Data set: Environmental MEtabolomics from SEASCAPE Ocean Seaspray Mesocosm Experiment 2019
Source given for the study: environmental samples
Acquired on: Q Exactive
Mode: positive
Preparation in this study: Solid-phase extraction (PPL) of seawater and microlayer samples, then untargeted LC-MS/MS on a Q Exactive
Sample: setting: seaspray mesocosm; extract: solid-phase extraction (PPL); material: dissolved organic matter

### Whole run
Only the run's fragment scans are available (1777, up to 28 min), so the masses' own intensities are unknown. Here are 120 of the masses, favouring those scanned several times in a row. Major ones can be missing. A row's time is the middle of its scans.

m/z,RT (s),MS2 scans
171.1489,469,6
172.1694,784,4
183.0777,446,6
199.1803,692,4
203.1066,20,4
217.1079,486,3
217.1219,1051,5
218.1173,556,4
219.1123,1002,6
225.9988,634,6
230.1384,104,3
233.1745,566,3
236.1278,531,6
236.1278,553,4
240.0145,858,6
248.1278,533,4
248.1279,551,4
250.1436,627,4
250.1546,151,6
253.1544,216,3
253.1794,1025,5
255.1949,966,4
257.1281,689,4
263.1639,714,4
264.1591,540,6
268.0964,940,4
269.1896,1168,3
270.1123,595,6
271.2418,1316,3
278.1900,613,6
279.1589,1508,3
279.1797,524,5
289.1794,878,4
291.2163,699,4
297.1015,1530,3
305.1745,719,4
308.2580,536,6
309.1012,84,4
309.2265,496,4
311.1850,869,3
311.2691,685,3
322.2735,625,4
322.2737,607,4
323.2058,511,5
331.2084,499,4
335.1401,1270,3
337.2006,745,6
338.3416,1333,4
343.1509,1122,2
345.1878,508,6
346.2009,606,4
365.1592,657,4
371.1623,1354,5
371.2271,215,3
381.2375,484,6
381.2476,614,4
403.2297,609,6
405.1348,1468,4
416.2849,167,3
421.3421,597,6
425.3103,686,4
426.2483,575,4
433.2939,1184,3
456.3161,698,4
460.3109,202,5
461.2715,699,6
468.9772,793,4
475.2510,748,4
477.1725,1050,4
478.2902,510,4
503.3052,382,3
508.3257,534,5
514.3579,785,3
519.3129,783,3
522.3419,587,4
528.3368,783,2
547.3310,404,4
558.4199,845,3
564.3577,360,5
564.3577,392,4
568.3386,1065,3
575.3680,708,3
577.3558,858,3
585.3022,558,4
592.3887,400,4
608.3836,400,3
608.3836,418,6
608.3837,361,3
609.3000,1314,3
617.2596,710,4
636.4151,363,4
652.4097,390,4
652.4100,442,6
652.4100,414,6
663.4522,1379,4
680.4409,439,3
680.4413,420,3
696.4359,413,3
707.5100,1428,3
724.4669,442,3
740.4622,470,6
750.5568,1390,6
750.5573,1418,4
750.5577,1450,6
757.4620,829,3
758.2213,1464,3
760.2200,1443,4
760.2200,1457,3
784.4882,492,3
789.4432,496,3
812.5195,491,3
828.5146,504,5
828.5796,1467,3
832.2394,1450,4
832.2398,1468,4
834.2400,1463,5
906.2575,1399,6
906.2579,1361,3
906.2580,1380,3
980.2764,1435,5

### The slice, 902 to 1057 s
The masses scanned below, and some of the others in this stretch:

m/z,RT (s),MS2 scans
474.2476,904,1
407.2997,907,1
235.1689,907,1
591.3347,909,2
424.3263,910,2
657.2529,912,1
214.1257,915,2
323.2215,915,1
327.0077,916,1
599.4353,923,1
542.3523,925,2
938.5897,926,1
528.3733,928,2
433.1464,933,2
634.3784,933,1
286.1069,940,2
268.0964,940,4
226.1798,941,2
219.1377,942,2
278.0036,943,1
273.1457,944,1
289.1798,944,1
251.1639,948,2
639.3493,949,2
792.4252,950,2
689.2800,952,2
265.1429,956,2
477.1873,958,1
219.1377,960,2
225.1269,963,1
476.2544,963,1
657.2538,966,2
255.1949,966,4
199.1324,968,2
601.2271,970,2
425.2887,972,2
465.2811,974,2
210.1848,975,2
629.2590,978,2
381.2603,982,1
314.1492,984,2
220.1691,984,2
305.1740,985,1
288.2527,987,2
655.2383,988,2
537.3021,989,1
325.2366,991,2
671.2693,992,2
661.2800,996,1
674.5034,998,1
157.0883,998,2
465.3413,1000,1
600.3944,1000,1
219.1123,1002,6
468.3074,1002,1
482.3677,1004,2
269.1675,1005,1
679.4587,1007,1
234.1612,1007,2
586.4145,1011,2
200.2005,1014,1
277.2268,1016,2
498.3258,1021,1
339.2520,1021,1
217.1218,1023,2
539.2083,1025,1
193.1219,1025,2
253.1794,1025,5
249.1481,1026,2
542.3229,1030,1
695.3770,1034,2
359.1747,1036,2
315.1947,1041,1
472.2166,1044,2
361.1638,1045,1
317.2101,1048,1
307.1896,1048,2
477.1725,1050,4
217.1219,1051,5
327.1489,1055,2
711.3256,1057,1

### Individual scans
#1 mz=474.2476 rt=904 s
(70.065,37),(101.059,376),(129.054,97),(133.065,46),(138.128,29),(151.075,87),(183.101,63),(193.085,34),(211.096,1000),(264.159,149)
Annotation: The ion is best explained as C26H36NO7+.
Peaks:
  101.059 = C5H9O2+
  129.054 = C6H9O3+
  133.065 = C9H9O+
  151.075 = C9H11O2+
  183.101 = C10H15O3+
  211.096 = C11H15O4+
  264.159 = C15H22NO3+

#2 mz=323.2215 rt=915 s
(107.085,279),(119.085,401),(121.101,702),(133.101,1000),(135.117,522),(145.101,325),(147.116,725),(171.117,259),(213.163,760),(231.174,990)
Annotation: Composition C19H31O4+; not identified further. (p = 1.00).
Peaks:
  107.085 = C8H11+
  119.085 = C9H11+
  121.101 = C9H13+
  133.101 = C10H13+
  135.117 = C10H15+
  145.101 = C11H13+
  147.116 = C11H15+
  171.117 = C13H15+
  213.163 = C16H21+
  231.174 = C16H23O+

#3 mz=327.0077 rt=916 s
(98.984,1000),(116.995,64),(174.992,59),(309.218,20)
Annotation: Composition C9H19Cl3O4P+; not identified further. (p = 0.98). Likely class: Organic phosphoric acids and derivatives.
Possible structures for C9H18Cl3O4P [M+H]+ (probability):
  Tris(1-chloro-2-propyl)phosphate, CC(CCl)OP(=O)(OC(C)CCl)OC(C)CCl (28%)
  bis(1-chloropropan-2-yl) 2-chloropropyl phosphate, CC(Cl)COP(=O)(OC(C)CCl)OC(C)CCl (5%)
  Tris(2-chloropropyl) phosphate, CC(Cl)COP(=O)(OCC(C)Cl)OCC(C)Cl (4%)
  none of these (63%)

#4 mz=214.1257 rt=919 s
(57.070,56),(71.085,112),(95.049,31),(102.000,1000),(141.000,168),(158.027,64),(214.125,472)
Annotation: C11H19NOS, seen as [M+H]+; assigned to Octhilinone, CCCCCCCCn1sccc1=O. (p = 0.91). Likely class: Heteroaromatic compounds.
Possible structures for C11H19NOS [M+H]+ (probability):
  Octhilinone, CCCCCCCCn1sccc1=O (91%)
  none of these (9%)
Peaks:
  57.070 = C4H9+
  71.085 = C5H11+
  102.000 = C3H4NOS+
  214.125 = C11H20NOS+ (precursor)

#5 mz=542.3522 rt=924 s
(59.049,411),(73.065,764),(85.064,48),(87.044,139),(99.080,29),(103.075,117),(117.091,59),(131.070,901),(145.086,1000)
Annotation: C25H52NO11+; most likely C25H48O11 as [M+NH4]+. No structure assigned. (p = 0.96).
Peaks:
  59.049 = C3H7O+
  73.065 = C4H9O+
  85.064 = C5H9O+
  87.044 = C4H7O2+
  103.075 = C5H11O2+
  117.091 = C6H13O2+
  131.070 = C6H11O3+
  145.086 = C7H13O3+

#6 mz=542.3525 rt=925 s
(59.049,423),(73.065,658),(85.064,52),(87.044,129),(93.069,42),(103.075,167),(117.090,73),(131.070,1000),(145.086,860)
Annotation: C25H52NO11+; most likely C25H48O11 as [M+NH4]+. No structure assigned. (p = 0.96).
Peaks:
  59.049 = C3H7O+
  73.065 = C4H9O+
  85.064 = C5H9O+
  87.044 = C4H7O2+
  93.069 = C7H9+
  103.075 = C5H11O2+
  131.070 = C6H11O3+
  145.086 = C7H13O3+

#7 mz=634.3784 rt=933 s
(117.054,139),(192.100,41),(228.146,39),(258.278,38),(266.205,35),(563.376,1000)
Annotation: Ion formula probably C31H56NO12+. (p = 0.51).
Peaks:
  117.054 = C5H9O3+
  192.100 = C11H14NO2+
  563.376 = C29H55O10+

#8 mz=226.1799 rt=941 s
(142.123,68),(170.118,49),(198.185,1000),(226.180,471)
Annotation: Composition C13H24NO2+; not identified further. (p = 1.00). Likely class: Fatty Acyls.
Peaks:
  142.123 = C8H16NO+
  170.118 = C9H16NO2+
  198.185 = C12H24NO+
  226.180 = C13H24NO2+ (precursor)

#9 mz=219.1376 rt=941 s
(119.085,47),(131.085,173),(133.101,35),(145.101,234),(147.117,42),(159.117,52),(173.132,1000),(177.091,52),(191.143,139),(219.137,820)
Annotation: Composition C14H19O2+; not identified further. (p = 1.00).
Peaks:
  119.085 = C9H11+
  131.085 = C10H11+
  145.101 = C11H13+
  147.117 = C11H15+
  159.117 = C12H15+
  173.132 = C13H17+
  177.091 = C11H13O2+
  191.143 = C13H19O+
  219.137 = C14H19O2+ (precursor)

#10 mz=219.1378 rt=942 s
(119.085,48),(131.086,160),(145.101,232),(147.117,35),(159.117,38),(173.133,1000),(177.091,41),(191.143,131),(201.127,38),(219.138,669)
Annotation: Composition C14H19O2+; not identified further. (p = 1.00).
Peaks:
  119.085 = C9H11+
  131.086 = C10H11+
  145.101 = C11H13+
  173.133 = C13H17+
  177.091 = C11H13O2+
  191.143 = C13H19O+
  219.138 = C14H19O2+ (precursor)

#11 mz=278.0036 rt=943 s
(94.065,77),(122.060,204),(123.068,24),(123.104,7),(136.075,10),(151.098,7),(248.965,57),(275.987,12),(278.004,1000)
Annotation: Ranked ion formulas (unconfirmed): C13H9ClNO2S+ 0.59. Top candidate: [M+H]+ of C13H8ClNO2S. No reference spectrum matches.

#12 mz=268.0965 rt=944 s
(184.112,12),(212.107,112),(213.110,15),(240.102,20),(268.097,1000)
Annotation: Composition C16H14NO3+; not identified further. (p = 0.99). Likely class: Coumarins and derivatives.
Peaks:
  184.112 = C13H14N+
  212.107 = C14H14NO+
  240.102 = C15H14NO2+
  268.097 = C16H14NO3+ (precursor)

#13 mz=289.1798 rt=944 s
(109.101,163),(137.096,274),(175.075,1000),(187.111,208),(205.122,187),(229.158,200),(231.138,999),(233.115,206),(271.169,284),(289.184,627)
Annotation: Composition C18H25O3+; not identified further. (p = 0.95).
Peaks:
  109.101 = C8H13+
  137.096 = C9H13O+
  175.075 = C11H11O2+
  187.111 = C13H15O+
  205.122 = C13H17O2+
  229.158 = C16H21O+
  231.138 = C15H19O2+
  271.169 = C18H23O2+

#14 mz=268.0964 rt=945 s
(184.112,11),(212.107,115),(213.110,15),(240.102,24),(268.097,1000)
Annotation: Composition C16H14NO3+; not identified further. (p = 0.99). Likely class: Coumarins and derivatives.
Peaks:
  184.112 = C13H14N+
  212.107 = C14H14NO+
  240.102 = C15H14NO2+
  268.097 = C16H14NO3+ (precursor)

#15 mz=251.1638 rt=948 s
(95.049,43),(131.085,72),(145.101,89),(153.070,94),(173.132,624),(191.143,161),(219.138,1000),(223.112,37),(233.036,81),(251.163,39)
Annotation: C15H23O3+; most likely C15H22O3 as [M+H]+. No structure assigned. (p = 0.94).
Peaks:
  95.049 = C6H7O+
  131.085 = C10H11+
  145.101 = C11H13+
  153.070 = C12H9+
  173.132 = C13H17+
  191.143 = C13H19O+
  219.138 = C14H19O2+
  251.163 = C15H23O3+ (precursor)

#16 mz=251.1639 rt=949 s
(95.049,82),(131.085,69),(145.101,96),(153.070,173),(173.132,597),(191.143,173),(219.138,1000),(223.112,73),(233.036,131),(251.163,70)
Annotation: C15H23O3+; most likely C15H22O3 as [M+H]+. No structure assigned. (p = 0.95).
Peaks:
  95.049 = C6H7O+
  131.085 = C10H11+
  145.101 = C11H13+
  153.070 = C12H9+
  173.132 = C13H17+
  191.143 = C13H19O+
  219.138 = C14H19O2+
  251.163 = C15H23O3+ (precursor)

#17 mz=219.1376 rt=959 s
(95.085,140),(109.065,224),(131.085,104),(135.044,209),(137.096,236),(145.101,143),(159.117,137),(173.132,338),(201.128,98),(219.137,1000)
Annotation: Composition C14H19O2+; not identified further. (p = 0.99).
Peaks:
  95.085 = C7H11+
  109.065 = C7H9O+
  131.085 = C10H11+
  135.044 = C8H7O2+
  137.096 = C9H13O+
  145.101 = C11H13+
  159.117 = C12H15+
  173.132 = C13H17+
  201.128 = C14H17O+
  219.137 = C14H19O2+ (precursor)

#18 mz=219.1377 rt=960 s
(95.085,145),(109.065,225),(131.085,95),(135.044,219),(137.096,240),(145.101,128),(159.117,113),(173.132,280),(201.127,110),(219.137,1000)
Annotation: Composition C14H19O2+; not identified further. (p = 0.99).
Peaks:
  95.085 = C7H11+
  109.065 = C7H9O+
  131.085 = C10H11+
  135.044 = C8H7O2+
  137.096 = C9H13O+
  145.101 = C11H13+
  159.117 = C12H15+
  173.132 = C13H17+
  201.127 = C14H17O+
  219.137 = C14H19O2+ (precursor)

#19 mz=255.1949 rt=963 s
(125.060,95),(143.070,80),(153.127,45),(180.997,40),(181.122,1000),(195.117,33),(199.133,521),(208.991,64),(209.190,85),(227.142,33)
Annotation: Composition C15H27O3+; not identified further. (p = 1.00).
Peaks:
  125.060 = C7H9O2+
  143.070 = C7H11O3+
  153.127 = C10H17O+
  181.122 = C11H17O2+
  199.133 = C11H19O3+
  209.190 = C14H25O+

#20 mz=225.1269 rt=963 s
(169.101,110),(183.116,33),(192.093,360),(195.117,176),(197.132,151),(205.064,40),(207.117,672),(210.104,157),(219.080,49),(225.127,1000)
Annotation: Composition C16H17O+; not identified further. (p = 0.99).
Peaks:
  169.101 = C13H13+
  183.116 = C14H15+
  192.093 = C15H12+•
  195.117 = C15H15+
  197.132 = C15H17+
  207.117 = C16H15+
  210.104 = C15H14O+•
  225.127 = C16H17O+ (precursor)

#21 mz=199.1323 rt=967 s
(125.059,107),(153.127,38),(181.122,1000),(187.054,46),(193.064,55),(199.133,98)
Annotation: Composition C11H19O3+; not identified further. (p = 1.00).
Peaks:
  125.059 = C7H9O2+
  181.122 = C11H17O2+
  199.133 = C11H19O3+ (precursor)

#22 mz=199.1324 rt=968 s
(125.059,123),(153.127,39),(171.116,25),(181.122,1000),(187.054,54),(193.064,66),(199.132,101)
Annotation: Composition C11H19O3+; not identified further. (p = 1.00).
Peaks:
  125.059 = C7H9O2+
  181.122 = C11H17O2+
  199.132 = C11H19O3+ (precursor)

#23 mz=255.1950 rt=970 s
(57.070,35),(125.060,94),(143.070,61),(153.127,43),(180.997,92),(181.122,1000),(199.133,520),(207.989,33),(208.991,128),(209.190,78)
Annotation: C15H27O3+; most likely C15H26O3 as [M+H]+. No structure assigned. (p = 0.93).
Peaks:
  125.060 = C7H9O2+
  143.070 = C7H11O3+
  153.127 = C10H17O+
  181.122 = C11H17O2+
  199.133 = C11H19O3+
  209.190 = C14H25O+

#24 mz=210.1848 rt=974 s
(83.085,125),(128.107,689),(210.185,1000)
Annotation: C13H24NO+; most likely C13H23NO as [M+H]+. No structure assigned. (p = 0.97).
Possible structures for C13H23NO [M+H]+ (probability):
  N,N-dicyclohexylformamide, O=CN(C1CCCCC1)C1CCCCC1 (40%)
  N-cyclohexylcyclohexanecarboxamide, O=C(NC1CCCCC1)C1CCCCC1 (7%)
  none of these (53%)
Peaks:
  83.085 = C6H11+
  128.107 = C7H14NO+
  210.185 = C13H24NO+ (precursor)

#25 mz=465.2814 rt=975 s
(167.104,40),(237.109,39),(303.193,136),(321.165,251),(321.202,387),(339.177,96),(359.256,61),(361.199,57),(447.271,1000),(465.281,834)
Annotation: C24H42NaO7+; most likely C24H42O7 as [M+Na]+. No structure assigned. (p = 0.98).
Peaks:
  167.104 = C8H16NaO2+
  303.193 = C17H28NaO3+
  339.177 = C16H28NaO6+
  359.256 = C21H36NaO3+
  447.271 = C24H40NaO6+
  465.281 = C24H42NaO7+ (precursor)

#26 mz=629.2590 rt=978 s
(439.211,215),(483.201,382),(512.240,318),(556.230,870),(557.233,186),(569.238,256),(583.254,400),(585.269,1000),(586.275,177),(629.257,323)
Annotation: C34H37N4O8+; most likely C34H36N4O8 as [M+H]+. No structure assigned. (p = 0.98). Likely class: Tetrapyrroles and derivatives.
Peaks:
  483.201 = C28H27N4O4+
  569.238 = C32H33N4O6+
  583.254 = C33H35N4O6+
  585.269 = C33H37N4O6+
  629.257 = C34H37N4O8+ (precursor)

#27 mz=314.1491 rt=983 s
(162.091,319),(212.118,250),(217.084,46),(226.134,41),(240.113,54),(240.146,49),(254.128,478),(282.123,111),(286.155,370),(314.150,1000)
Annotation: C17H20N3O3+; most likely C17H19N3O3 as [M+H]+. No structure assigned. (p = 0.76).
Peaks:
  162.091 = C10H12NO+
  212.118 = C13H14N3+
  226.134 = C14H16N3+
  240.113 = C14H14N3O+
  254.128 = C15H16N3O+
  282.123 = C16H16N3O2+
  286.155 = C16H20N3O2+
  314.150 = C17H20N3O3+ (precursor)

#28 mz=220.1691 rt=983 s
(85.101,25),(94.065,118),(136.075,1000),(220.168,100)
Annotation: C14H22NO+; most likely C14H21NO as [M+H]+. No structure assigned. (p = 0.98).
Peaks:
  94.065 = C6H8N+
  136.075 = C8H10NO+
  220.168 = C14H22NO+ (precursor)

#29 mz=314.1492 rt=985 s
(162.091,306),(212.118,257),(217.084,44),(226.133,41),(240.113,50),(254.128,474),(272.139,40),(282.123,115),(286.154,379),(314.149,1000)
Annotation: C17H20N3O3+; most likely C17H19N3O3 as [M+H]+. No structure assigned. (p = 0.76).
Peaks:
  162.091 = C10H12NO+
  212.118 = C13H14N3+
  226.133 = C14H16N3+
  240.113 = C14H14N3O+
  254.128 = C15H16N3O+
  272.139 = C15H18N3O2+
  282.123 = C16H16N3O2+
  286.154 = C16H20N3O2+
  314.149 = C17H20N3O3+ (precursor)

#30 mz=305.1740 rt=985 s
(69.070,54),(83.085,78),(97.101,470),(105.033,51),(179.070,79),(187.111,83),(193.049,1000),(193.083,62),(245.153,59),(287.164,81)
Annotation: Composition C18H25O4+; not identified further. (p = 0.96).
Peaks:
  69.070 = C5H9+
  83.085 = C6H11+
  97.101 = C7H13+
  105.033 = C7H5O+
  179.070 = C10H11O3+
  187.111 = C13H15O+
  193.049 = C10H9O4+
  245.153 = C16H21O2+
  287.164 = C18H23O3+

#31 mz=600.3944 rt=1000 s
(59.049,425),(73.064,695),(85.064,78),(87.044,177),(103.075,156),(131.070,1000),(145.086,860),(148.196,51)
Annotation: C28H58NO12+; most likely C28H54O12 as [M+NH4]+. No structure assigned. (p = 0.98).
Peaks:
  59.049 = C3H7O+
  73.064 = C4H9O+
  85.064 = C5H9O+
  87.044 = C4H7O2+
  103.075 = C5H11O2+
  131.070 = C6H11O3+
  145.086 = C7H13O3+

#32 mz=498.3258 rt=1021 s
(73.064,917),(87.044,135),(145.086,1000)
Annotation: C23H48NO10+; most likely C23H44O10 as [M+NH4]+. No structure assigned. (p = 0.91). Likely class: Carboxylic acids and derivatives.
Peaks:
  73.064 = C4H9O+
  87.044 = C4H7O2+
  145.086 = C7H13O3+

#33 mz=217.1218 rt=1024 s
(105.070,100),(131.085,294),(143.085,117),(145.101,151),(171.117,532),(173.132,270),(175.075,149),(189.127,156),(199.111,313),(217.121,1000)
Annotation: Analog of Dehydrocostus lactone (C=C1C(=O)OC2C1CCC(=C)C1CCC(=C)C12); mass difference -14.0157, -CH2. Formula C14H16O2, [M+H]+. Most simply one CH2 fewer (demethylated form or lower homolog), position undetermined. The formula is firmer than the structure.
Peaks:
  105.070 = C8H9+
  131.085 = C10H11+
  143.085 = C11H11+
  145.101 = C11H13+
  171.117 = C13H15+
  173.132 = C13H17+
  175.075 = C11H11O2+
  189.127 = C13H17O+
  199.111 = C14H15O+
  217.121 = C14H17O2+ (precursor)

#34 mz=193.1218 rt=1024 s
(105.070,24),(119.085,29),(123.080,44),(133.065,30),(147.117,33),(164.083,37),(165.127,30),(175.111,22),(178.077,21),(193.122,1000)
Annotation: Composition C12H17O2+; not identified further. (p = 0.99).
Peaks:
  105.070 = C8H9+
  119.085 = C9H11+
  123.080 = C8H11O+
  133.065 = C9H9O+
  147.117 = C11H15+
  164.083 = C10H12O2+•
  165.127 = C11H17O+
  175.111 = C12H15O+
  193.122 = C12H17O2+ (precursor)

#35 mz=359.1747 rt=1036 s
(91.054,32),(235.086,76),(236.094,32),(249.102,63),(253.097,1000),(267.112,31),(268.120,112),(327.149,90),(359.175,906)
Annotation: C23H23N2O2+; most likely C23H22N2O2 as [M+H]+. No structure assigned. (p = 0.88).
Peaks:
  235.086 = C15H11N2O+
  249.102 = C16H13N2O+
  253.097 = C15H13N2O2+
  268.120 = C16H16N2O2+•
  327.149 = C22H19N2O+
  359.175 = C23H23N2O2+ (precursor)

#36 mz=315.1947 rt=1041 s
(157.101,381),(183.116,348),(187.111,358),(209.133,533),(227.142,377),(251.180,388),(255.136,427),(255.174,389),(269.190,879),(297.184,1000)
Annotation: Losses from the precursor: H2O to 297.184, CH2O2 to 269.190, C2H4O2 to 255.174, CH2O2 + H2O to 251.180. By mass alone: 157.101 C12H13+. Formula: undetermined. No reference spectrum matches.

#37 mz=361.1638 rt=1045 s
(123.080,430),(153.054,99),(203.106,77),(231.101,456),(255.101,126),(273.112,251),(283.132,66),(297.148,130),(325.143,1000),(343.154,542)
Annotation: Composition C20H25O6+; not identified further. (p = 1.00).
Peaks:
  123.080 = C8H11O+
  153.054 = C8H9O3+
  203.106 = C13H15O2+
  231.101 = C14H15O3+
  255.101 = C16H15O3+
  273.112 = C16H17O4+
  283.132 = C18H19O3+
  297.148 = C19H21O3+
  325.143 = C20H21O4+
  343.154 = C20H23O5+

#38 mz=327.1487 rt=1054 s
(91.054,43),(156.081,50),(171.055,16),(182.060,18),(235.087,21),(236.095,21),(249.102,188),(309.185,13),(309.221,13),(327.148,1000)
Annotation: C22H19N2O+; most likely C22H18N2O as [M+H]+. No structure assigned. (p = 0.91).
Peaks:
  91.054 = C7H7+
  156.081 = C11H10N+
  171.055 = C10H7N2O+
  182.060 = C12H8NO+
  235.087 = C15H11N2O+
  236.095 = C15H12N2O+•
  249.102 = C16H13N2O+
  327.148 = C22H19N2O+ (precursor)

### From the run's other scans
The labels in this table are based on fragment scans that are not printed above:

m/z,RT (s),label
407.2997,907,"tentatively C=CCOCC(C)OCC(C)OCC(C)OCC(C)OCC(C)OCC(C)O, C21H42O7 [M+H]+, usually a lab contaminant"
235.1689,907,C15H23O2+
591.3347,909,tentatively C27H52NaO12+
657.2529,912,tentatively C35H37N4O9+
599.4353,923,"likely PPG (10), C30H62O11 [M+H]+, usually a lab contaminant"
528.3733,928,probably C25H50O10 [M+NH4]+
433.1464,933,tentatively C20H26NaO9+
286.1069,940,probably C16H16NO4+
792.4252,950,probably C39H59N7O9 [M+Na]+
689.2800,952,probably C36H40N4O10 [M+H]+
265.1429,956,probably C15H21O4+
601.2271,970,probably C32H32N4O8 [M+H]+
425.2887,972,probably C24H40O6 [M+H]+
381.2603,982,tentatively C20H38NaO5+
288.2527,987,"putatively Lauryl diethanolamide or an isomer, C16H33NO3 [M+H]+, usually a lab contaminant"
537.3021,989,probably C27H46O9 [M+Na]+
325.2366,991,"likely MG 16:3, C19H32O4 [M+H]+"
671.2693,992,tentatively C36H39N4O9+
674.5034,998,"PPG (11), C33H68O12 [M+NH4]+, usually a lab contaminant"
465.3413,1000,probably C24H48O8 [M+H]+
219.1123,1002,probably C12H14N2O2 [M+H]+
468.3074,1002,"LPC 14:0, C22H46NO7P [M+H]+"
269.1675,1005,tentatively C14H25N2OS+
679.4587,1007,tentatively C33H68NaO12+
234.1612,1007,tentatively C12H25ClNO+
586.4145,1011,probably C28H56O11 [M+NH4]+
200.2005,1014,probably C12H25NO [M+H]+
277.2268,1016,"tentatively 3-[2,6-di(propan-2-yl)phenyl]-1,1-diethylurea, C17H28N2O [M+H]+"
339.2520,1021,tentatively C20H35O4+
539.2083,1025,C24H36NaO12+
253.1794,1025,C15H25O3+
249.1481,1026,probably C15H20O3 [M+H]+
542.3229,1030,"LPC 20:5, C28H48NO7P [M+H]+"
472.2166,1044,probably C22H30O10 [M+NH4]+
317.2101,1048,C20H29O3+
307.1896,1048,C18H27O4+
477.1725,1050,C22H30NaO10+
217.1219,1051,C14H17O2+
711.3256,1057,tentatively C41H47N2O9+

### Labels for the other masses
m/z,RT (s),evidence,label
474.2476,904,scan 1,C26H36NO7+
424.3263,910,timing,"probably [M+NH4]+ of the molecule that gives 407.2997 (tentatively C=CCOCC(C)OCC(C)OCC(C)OCC(C)OCC(C)OCC(C)O), usually a lab contaminant"
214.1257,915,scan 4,"Octhilinone, C11H19NOS [M+H]+, usually a lab contaminant"
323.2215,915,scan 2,C19H31O4+
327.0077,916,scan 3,C9H19Cl3O4P+
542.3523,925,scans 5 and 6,probably C25H48O11 [M+NH4]+
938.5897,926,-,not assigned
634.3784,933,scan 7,tentatively C31H56NO12+
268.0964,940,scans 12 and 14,C16H14NO3+
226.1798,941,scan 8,C13H24NO2+
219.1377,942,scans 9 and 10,C14H19O2+
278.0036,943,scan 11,not assigned
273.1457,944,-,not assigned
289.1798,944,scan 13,C18H25O3+
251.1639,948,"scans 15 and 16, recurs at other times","probably C15H22O3 [M+H]+ (perhaps background, or a peak's tail)"
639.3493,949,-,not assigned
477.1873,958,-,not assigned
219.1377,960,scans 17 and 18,C14H19O2+
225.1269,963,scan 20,C16H17O+
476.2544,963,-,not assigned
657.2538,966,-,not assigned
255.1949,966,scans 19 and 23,probably C15H26O3 [M+H]+
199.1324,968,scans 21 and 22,C11H19O3+
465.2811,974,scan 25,probably C24H42O7 [M+Na]+
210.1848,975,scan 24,probably C13H23NO [M+H]+
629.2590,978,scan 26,probably C34H36N4O8 [M+H]+
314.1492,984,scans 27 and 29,probably C17H19N3O3 [M+H]+
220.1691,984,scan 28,probably C14H21NO [M+H]+
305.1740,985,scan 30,C18H25O4+
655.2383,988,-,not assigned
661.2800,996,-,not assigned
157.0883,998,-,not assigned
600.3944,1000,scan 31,probably C28H54O12 [M+NH4]+
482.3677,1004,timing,probably [M+NH4]+ of the molecule that gives 465.3413 (C24H48O8)
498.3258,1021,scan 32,probably C23H44O10 [M+NH4]+
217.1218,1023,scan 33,probably C14H16O2 [M+H]+
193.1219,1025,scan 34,C12H17O2+
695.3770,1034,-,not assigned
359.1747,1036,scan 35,probably C23H22N2O2 [M+H]+
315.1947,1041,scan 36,not assigned
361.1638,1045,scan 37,C20H25O6+
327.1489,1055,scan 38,probably C22H18N2O [M+H]+

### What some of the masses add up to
- At 907 s, 2 masses probably come from one molecule, tentatively C=CCOCC(C)OCC(C)OCC(C)OCC(C)OCC(C)OCC(C)O (C21H42O7), usually a lab contaminant: 407.2997 [M+H]+ and 424.3263 [M+NH4]+.
- At 1000 s, 2 masses probably come from one molecule, C24H48O8: 465.3413 [M+H]+ and 482.3677 [M+NH4]+.